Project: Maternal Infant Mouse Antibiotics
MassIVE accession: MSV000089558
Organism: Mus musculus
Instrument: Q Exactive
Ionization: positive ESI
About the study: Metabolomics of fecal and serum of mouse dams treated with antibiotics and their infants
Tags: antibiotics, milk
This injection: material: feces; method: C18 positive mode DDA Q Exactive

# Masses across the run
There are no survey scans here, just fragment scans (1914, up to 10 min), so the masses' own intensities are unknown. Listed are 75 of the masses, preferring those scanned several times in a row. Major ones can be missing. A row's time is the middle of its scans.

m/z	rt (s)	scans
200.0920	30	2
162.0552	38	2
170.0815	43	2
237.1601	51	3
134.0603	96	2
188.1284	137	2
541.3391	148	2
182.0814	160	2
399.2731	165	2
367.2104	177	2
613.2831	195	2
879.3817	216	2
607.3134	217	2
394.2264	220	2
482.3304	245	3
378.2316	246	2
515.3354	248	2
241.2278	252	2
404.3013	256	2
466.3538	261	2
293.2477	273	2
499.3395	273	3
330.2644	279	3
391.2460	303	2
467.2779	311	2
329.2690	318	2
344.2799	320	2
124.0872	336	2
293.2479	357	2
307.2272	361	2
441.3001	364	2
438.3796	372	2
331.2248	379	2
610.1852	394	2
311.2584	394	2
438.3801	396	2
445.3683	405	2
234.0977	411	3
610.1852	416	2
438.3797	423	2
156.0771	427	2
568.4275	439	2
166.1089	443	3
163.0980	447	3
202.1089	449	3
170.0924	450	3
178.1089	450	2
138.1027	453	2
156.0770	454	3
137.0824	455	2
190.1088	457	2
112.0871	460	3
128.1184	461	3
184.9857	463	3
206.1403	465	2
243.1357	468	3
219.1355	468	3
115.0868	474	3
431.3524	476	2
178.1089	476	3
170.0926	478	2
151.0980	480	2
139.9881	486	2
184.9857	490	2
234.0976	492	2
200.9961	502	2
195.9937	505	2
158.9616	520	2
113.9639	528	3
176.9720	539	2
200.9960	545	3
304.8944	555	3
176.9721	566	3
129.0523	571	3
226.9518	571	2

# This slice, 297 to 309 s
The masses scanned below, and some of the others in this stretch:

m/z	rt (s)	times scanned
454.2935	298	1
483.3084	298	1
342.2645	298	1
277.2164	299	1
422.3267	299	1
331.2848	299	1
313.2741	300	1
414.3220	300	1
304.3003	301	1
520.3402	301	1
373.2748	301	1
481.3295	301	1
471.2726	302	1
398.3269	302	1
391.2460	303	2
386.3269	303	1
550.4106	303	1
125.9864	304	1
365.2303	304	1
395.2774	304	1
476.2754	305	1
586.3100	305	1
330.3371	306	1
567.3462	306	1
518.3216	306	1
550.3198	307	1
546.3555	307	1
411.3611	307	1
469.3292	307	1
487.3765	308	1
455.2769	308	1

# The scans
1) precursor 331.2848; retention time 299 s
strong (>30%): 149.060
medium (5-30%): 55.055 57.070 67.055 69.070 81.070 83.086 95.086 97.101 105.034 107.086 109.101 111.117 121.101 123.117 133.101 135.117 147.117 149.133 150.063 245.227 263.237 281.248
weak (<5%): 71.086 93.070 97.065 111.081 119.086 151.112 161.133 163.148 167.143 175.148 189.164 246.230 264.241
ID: Ion C19H39O4+, likely [M+H]+ of C19H38O4; structure open.
Ranked candidates for C19H38O4 [M+H]+:
- methyl 9,18-dihydroxyoctadecanoate, COC(=O)CCCCCCCC(O)CCCCCCCCCO, p=0.14
- methyl 10,18-dihydroxyoctadecanoate, COC(=O)CCCCCCCCC(O)CCCCCCCCO, p=0.13
- methyl 9,10-dihydroxyoctadecanoate, CCCCCCCCC(O)C(O)CCCCCCCC(=O)OC, p=0.04
- not listed, p=0.69
Peak assignments:
- 55.055: C4H7+
- 57.070: C4H9+
- 67.055: C5H7+
- 69.070: C5H9+
- 81.070: C6H9+
- 83.086: C6H11+
- 93.070: C7H9+
- 95.086: C7H11+
- 97.101: C7H13+
- 107.086: C8H11+
- 109.101: C8H13+
- 111.117: C8H15+
- 121.101: C9H13+
- 123.117: C9H15+
- 133.101: C10H13+
- 135.117: C10H15+
- 147.117: C11H15+
- 149.133: C11H17+
- 161.133: C12H17+
- 163.148: C12H19+
- 245.227: C18H29+
- 263.237: C18H31O+
- 281.248: C18H33O2+

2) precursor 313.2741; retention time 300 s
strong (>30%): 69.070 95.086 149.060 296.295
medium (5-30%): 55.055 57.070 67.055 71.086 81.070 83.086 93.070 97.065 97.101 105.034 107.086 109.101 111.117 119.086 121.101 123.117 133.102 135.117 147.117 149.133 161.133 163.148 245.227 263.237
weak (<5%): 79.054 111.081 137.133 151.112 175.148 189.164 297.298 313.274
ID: Elutes with scan 1, and together they fit one molecule, C19H38O4, as [M+H]+ there and [M+H-H2O]+ here. The ion is then C19H37O3+.
Peak assignments:
- 55.055: C4H7+
- 57.070: C4H9+
- 67.055: C5H7+
- 69.070: C5H9+
- 71.086: C5H11+
- 79.054: C6H7+
- 81.070: C6H9+
- 83.086: C6H11+
- 93.070: C7H9+
- 95.086: C7H11+
- 97.065: C6H9O+
- 97.101: C7H13+
- 107.086: C8H11+
- 109.101: C8H13+
- 111.081: C7H11O+
- 111.117: C8H15+
- 119.086: C9H11+
- 121.101: C9H13+
- 123.117: C9H15+
- 133.102: C10H13+
- 135.117: C10H15+
- 137.133: C10H17+
- 147.117: C11H15+
- 149.133: C11H17+
- 151.112: C10H15O+
- 161.133: C12H17+
- 163.148: C12H19+
- 245.227: C18H29+
- 263.237: C18H31O+
- 313.274: precursor

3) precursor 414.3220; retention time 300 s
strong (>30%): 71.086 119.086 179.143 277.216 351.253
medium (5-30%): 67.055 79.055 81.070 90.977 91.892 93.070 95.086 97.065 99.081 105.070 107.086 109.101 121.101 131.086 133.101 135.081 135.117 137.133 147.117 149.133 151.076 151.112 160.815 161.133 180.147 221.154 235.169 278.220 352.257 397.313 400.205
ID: Ion C23H44NO5+, likely [M+NH4]+ of C23H40O5; structure open.
Peak assignments:
- 67.055: C5H7+
- 71.086: C5H11+
- 79.055: C6H7+
- 81.070: C6H9+
- 93.070: C7H9+
- 95.086: C7H11+
- 97.065: C6H9O+
- 99.081: C6H11O+
- 105.070: C8H9+
- 107.086: C8H11+
- 109.101: C8H13+
- 119.086: C9H11+
- 121.101: C9H13+
- 131.086: C10H11+
- 133.101: C10H13+
- 135.081: C9H11O+
- 135.117: C10H15+
- 137.133: C10H17+
- 147.117: C11H15+
- 149.133: C11H17+
- 151.076: C9H11O2+
- 151.112: C10H15O+
- 161.133: C12H17+
- 179.143: C12H19O+
- 221.154: C14H21O2+
- 351.253: C21H35O4+

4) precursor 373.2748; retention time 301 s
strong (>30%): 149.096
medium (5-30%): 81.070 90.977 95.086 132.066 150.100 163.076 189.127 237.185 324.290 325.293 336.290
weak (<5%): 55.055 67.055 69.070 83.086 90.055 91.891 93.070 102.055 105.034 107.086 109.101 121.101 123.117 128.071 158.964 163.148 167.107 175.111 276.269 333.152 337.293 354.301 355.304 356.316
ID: Ion C24H37O3+, likely [M+H]+ of C24H36O3; structure open.
Peak assignments:
- 81.070: C6H9+
- 95.086: C7H11+
- 107.086: C8H11+
- 109.101: C8H13+
- 121.101: C9H13+
- 149.096: C10H13O+
- 163.076: C10H11O2+
- 163.148: C12H19+
- 167.107: C10H15O2+
- 175.111: C12H15O+
- 189.127: C13H17O+
- 237.185: C15H25O2+

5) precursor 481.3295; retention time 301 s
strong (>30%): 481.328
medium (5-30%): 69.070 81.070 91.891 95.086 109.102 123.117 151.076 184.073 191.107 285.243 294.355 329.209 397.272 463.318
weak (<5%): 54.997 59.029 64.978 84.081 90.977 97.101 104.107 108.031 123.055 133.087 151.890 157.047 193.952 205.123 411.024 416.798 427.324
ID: Small ions: 151.076 C9H11O2+, 123.117 C9H15+, 123.055 C6H7N2O+, 109.102 C8H13+, 104.107 C5H14NO+, 97.101 C7H13+, 95.086 C7H11+, 84.081 C5H10N+, 81.070 C6H9+, 69.070 C5H9+. No confident formula. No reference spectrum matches.

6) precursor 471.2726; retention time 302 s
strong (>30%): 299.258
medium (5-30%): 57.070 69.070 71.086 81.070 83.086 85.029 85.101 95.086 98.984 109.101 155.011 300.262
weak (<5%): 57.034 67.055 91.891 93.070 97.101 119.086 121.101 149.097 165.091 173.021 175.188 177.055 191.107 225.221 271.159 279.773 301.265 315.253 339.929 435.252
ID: Likely the lipid LPG 15:0 (C21H43O9P, [M+H]+).
Peak assignments:
- 57.070: C4H9+
- 67.055: C5H7+
- 69.070: C5H9+
- 71.086: C5H11+
- 81.070: C6H9+
- 83.086: C6H11+
- 85.029: C4H5O2+
- 85.101: C6H13+
- 95.086: C7H11+
- 98.984: H4O4P+
- 109.101: C8H13+
- 121.101: C9H13+
- 155.011: C3H8O5P+
- 165.091: C10H13O2+
- 299.258: C18H35O3+

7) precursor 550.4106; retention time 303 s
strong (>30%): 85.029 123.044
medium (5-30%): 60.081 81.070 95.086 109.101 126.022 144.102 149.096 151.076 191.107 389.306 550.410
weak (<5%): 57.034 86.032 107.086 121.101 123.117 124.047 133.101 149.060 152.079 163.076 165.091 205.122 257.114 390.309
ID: Ion C32H56NO6+, likely [M+H]+ of C32H55NO6; structure open. This scan alone may not settle the call.
Ranked candidates for C32H55NO6 [M+H]+:
- C[N+](C)(C)CC(CC(=O)[O-])OC(=O)CCCCCCCCCCCCCCCCCCc1cc(O)cc(O)c1 (in silico), p=0.20
- not listed, p=0.80
Peak assignments:
- 60.081: C3H10N+
- 81.070: C6H9+
- 85.029: C4H5O2+
- 95.086: C7H11+
- 109.101: C8H13+
- 121.101: C9H13+
- 123.044: C7H7O2+
- 144.102: C7H14NO2+
- 149.096: C10H13O+
- 151.076: C9H11O2+
- 191.107: C12H15O2+
- 389.306: C25H41O3+
- 550.410: precursor

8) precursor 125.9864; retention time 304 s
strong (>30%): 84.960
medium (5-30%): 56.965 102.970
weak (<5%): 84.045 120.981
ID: Probably not a sample metabolite as such: calcium adduct ion, CaC3H4NO2+.

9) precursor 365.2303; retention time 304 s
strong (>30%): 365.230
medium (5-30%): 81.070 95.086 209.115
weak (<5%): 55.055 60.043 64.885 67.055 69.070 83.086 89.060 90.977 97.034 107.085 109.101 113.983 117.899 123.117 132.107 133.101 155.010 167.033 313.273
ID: Tentative composition C19H34NaO5+. This scan alone may not settle the call.
Peak assignments:
- 55.055: C4H7+
- 67.055: C5H7+
- 69.070: C5H9+
- 81.070: C6H9+
- 83.086: C6H11+
- 95.086: C7H11+
- 107.085: C8H11+
- 109.101: C8H13+
- 123.117: C9H15+
- 133.101: C10H13+
- 167.033: C6H8NaO4+
- 209.115: C10H18NaO3+
- 365.230: precursor

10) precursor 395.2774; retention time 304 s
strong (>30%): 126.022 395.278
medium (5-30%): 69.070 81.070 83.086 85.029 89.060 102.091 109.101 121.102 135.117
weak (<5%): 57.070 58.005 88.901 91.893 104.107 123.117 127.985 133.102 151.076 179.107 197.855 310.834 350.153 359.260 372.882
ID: Tentative composition C21H40NaO5+. This ion alone may not settle the call.

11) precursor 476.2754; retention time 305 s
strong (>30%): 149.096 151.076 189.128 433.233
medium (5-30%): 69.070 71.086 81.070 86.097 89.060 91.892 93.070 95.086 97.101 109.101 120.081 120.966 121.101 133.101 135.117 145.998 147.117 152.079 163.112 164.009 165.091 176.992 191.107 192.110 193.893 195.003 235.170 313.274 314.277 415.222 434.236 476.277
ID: Likely the lipid LPE 16:0 (C21H44NO7P, [M+Na]+).
Peak assignments:
- 69.070: C5H9+
- 71.086: C5H11+
- 81.070: C6H9+
- 86.097: C5H12N+
- 89.060: C4H9O2+
- 93.070: C7H9+
- 95.086: C7H11+
- 97.101: C7H13+
- 109.101: C8H13+
- 120.081: C8H10N+
- 121.101: C9H13+
- 133.101: C10H13+
- 135.117: C10H15+
- 145.998: C2H6NNaO3P+
- 147.117: C11H15+
- 149.096: C10H13O+
- 151.076: C9H11O2+
- 163.112: C11H15O+
- 164.009: C2H8NNaO4P+
- 165.091: C10H13O2+
- 176.992: C3H7NaO5P+
- 189.128: C13H17O+
- 191.107: C12H15O2+
- 195.003: C3H9NaO6P+
- 235.170: C15H23O2+
- 313.274: C19H37O3+
- 415.222: C19H37NaO6P+
- 433.233: C19H39NaO7P+
- 476.277: precursor

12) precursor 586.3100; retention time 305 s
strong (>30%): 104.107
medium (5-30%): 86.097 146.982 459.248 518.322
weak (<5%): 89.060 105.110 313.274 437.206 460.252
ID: Small ions: 104.107 C5H14NO+, 86.097 C5H12N+. No confident formula. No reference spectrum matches.

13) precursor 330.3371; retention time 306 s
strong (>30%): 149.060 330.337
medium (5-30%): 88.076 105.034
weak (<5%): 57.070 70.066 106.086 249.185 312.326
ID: Ion C20H44NO2+, likely [M+NH4]+ of C20H40O2; structure open.

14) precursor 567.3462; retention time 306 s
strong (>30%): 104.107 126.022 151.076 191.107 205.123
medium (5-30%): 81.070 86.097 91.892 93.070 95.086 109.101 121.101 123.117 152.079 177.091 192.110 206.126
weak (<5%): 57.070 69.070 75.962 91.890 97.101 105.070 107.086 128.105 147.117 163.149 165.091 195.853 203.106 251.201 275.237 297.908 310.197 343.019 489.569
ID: Tentative composition C30H51N2O6S+. This ion alone may not settle the call.
Peak assignments:
- 81.070: C6H9+
- 86.097: C5H12N+
- 93.070: C7H9+
- 95.086: C7H11+
- 104.107: C5H14NO+
- 107.086: C8H11+
- 109.101: C8H13+
- 121.101: C9H13+
- 123.117: C9H15+
- 126.022: C2H8NO3S+
- 147.117: C11H15+
- 151.076: C9H11O2+
- 163.149: C12H19+
- 165.091: C10H13O2+
- 177.091: C11H13O2+
- 191.107: C12H15O2+
- 205.123: C13H17O2+

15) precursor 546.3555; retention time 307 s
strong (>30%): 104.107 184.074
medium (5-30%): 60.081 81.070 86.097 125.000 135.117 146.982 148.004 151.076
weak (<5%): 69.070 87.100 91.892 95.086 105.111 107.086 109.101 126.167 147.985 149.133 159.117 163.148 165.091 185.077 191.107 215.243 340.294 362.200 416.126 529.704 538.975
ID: Composition C28H53NO7P+; not identified further.
Peak assignments:
- 60.081: C3H10N+
- 81.070: C6H9+
- 86.097: C5H12N+
- 95.086: C7H11+
- 104.107: C5H14NO+
- 125.000: C2H6O4P+
- 135.117: C10H15+
- 151.076: C9H11O2+
- 184.074: C5H15NO4P+
- 191.107: C12H15O2+

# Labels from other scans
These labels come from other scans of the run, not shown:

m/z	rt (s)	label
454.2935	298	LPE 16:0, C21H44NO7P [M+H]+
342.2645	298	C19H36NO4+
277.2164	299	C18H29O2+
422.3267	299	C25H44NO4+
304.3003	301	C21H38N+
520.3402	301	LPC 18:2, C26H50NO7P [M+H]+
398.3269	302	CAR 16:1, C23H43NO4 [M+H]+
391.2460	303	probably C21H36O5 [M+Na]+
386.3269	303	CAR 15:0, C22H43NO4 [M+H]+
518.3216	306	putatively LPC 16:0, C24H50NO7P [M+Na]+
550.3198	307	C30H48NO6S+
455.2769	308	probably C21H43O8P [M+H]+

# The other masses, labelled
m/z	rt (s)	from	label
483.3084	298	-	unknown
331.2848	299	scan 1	probably C19H38O4 [M+H]+
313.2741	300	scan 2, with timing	probably [M+H-H2O]+ of the molecule that gives 331.2848 (C19H38O4)
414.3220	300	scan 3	probably C23H40O5 [M+NH4]+
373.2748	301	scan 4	probably C24H36O3 [M+H]+
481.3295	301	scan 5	unknown
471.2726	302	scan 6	likely LPG 15:0, C21H43O9P [M+H]+
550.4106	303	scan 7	probably C32H55NO6 [M+H]+
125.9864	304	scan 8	probably a calcium adduct ion
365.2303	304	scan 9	tentatively C19H34NaO5+
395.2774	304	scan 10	tentatively C21H40NaO5+
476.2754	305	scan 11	likely LPE 16:0, C21H44NO7P [M+Na]+
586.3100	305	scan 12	unknown
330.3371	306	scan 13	probably C20H40O2 [M+NH4]+
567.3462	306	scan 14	tentatively C30H51N2O6S+
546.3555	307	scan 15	C28H53NO7P+
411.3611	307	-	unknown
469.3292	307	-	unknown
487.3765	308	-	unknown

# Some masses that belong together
- At 299 s, 2 masses probably come from one molecule, C19H38O4: 331.2848 [M+H]+ and 313.2741 [M+H-H2O]+.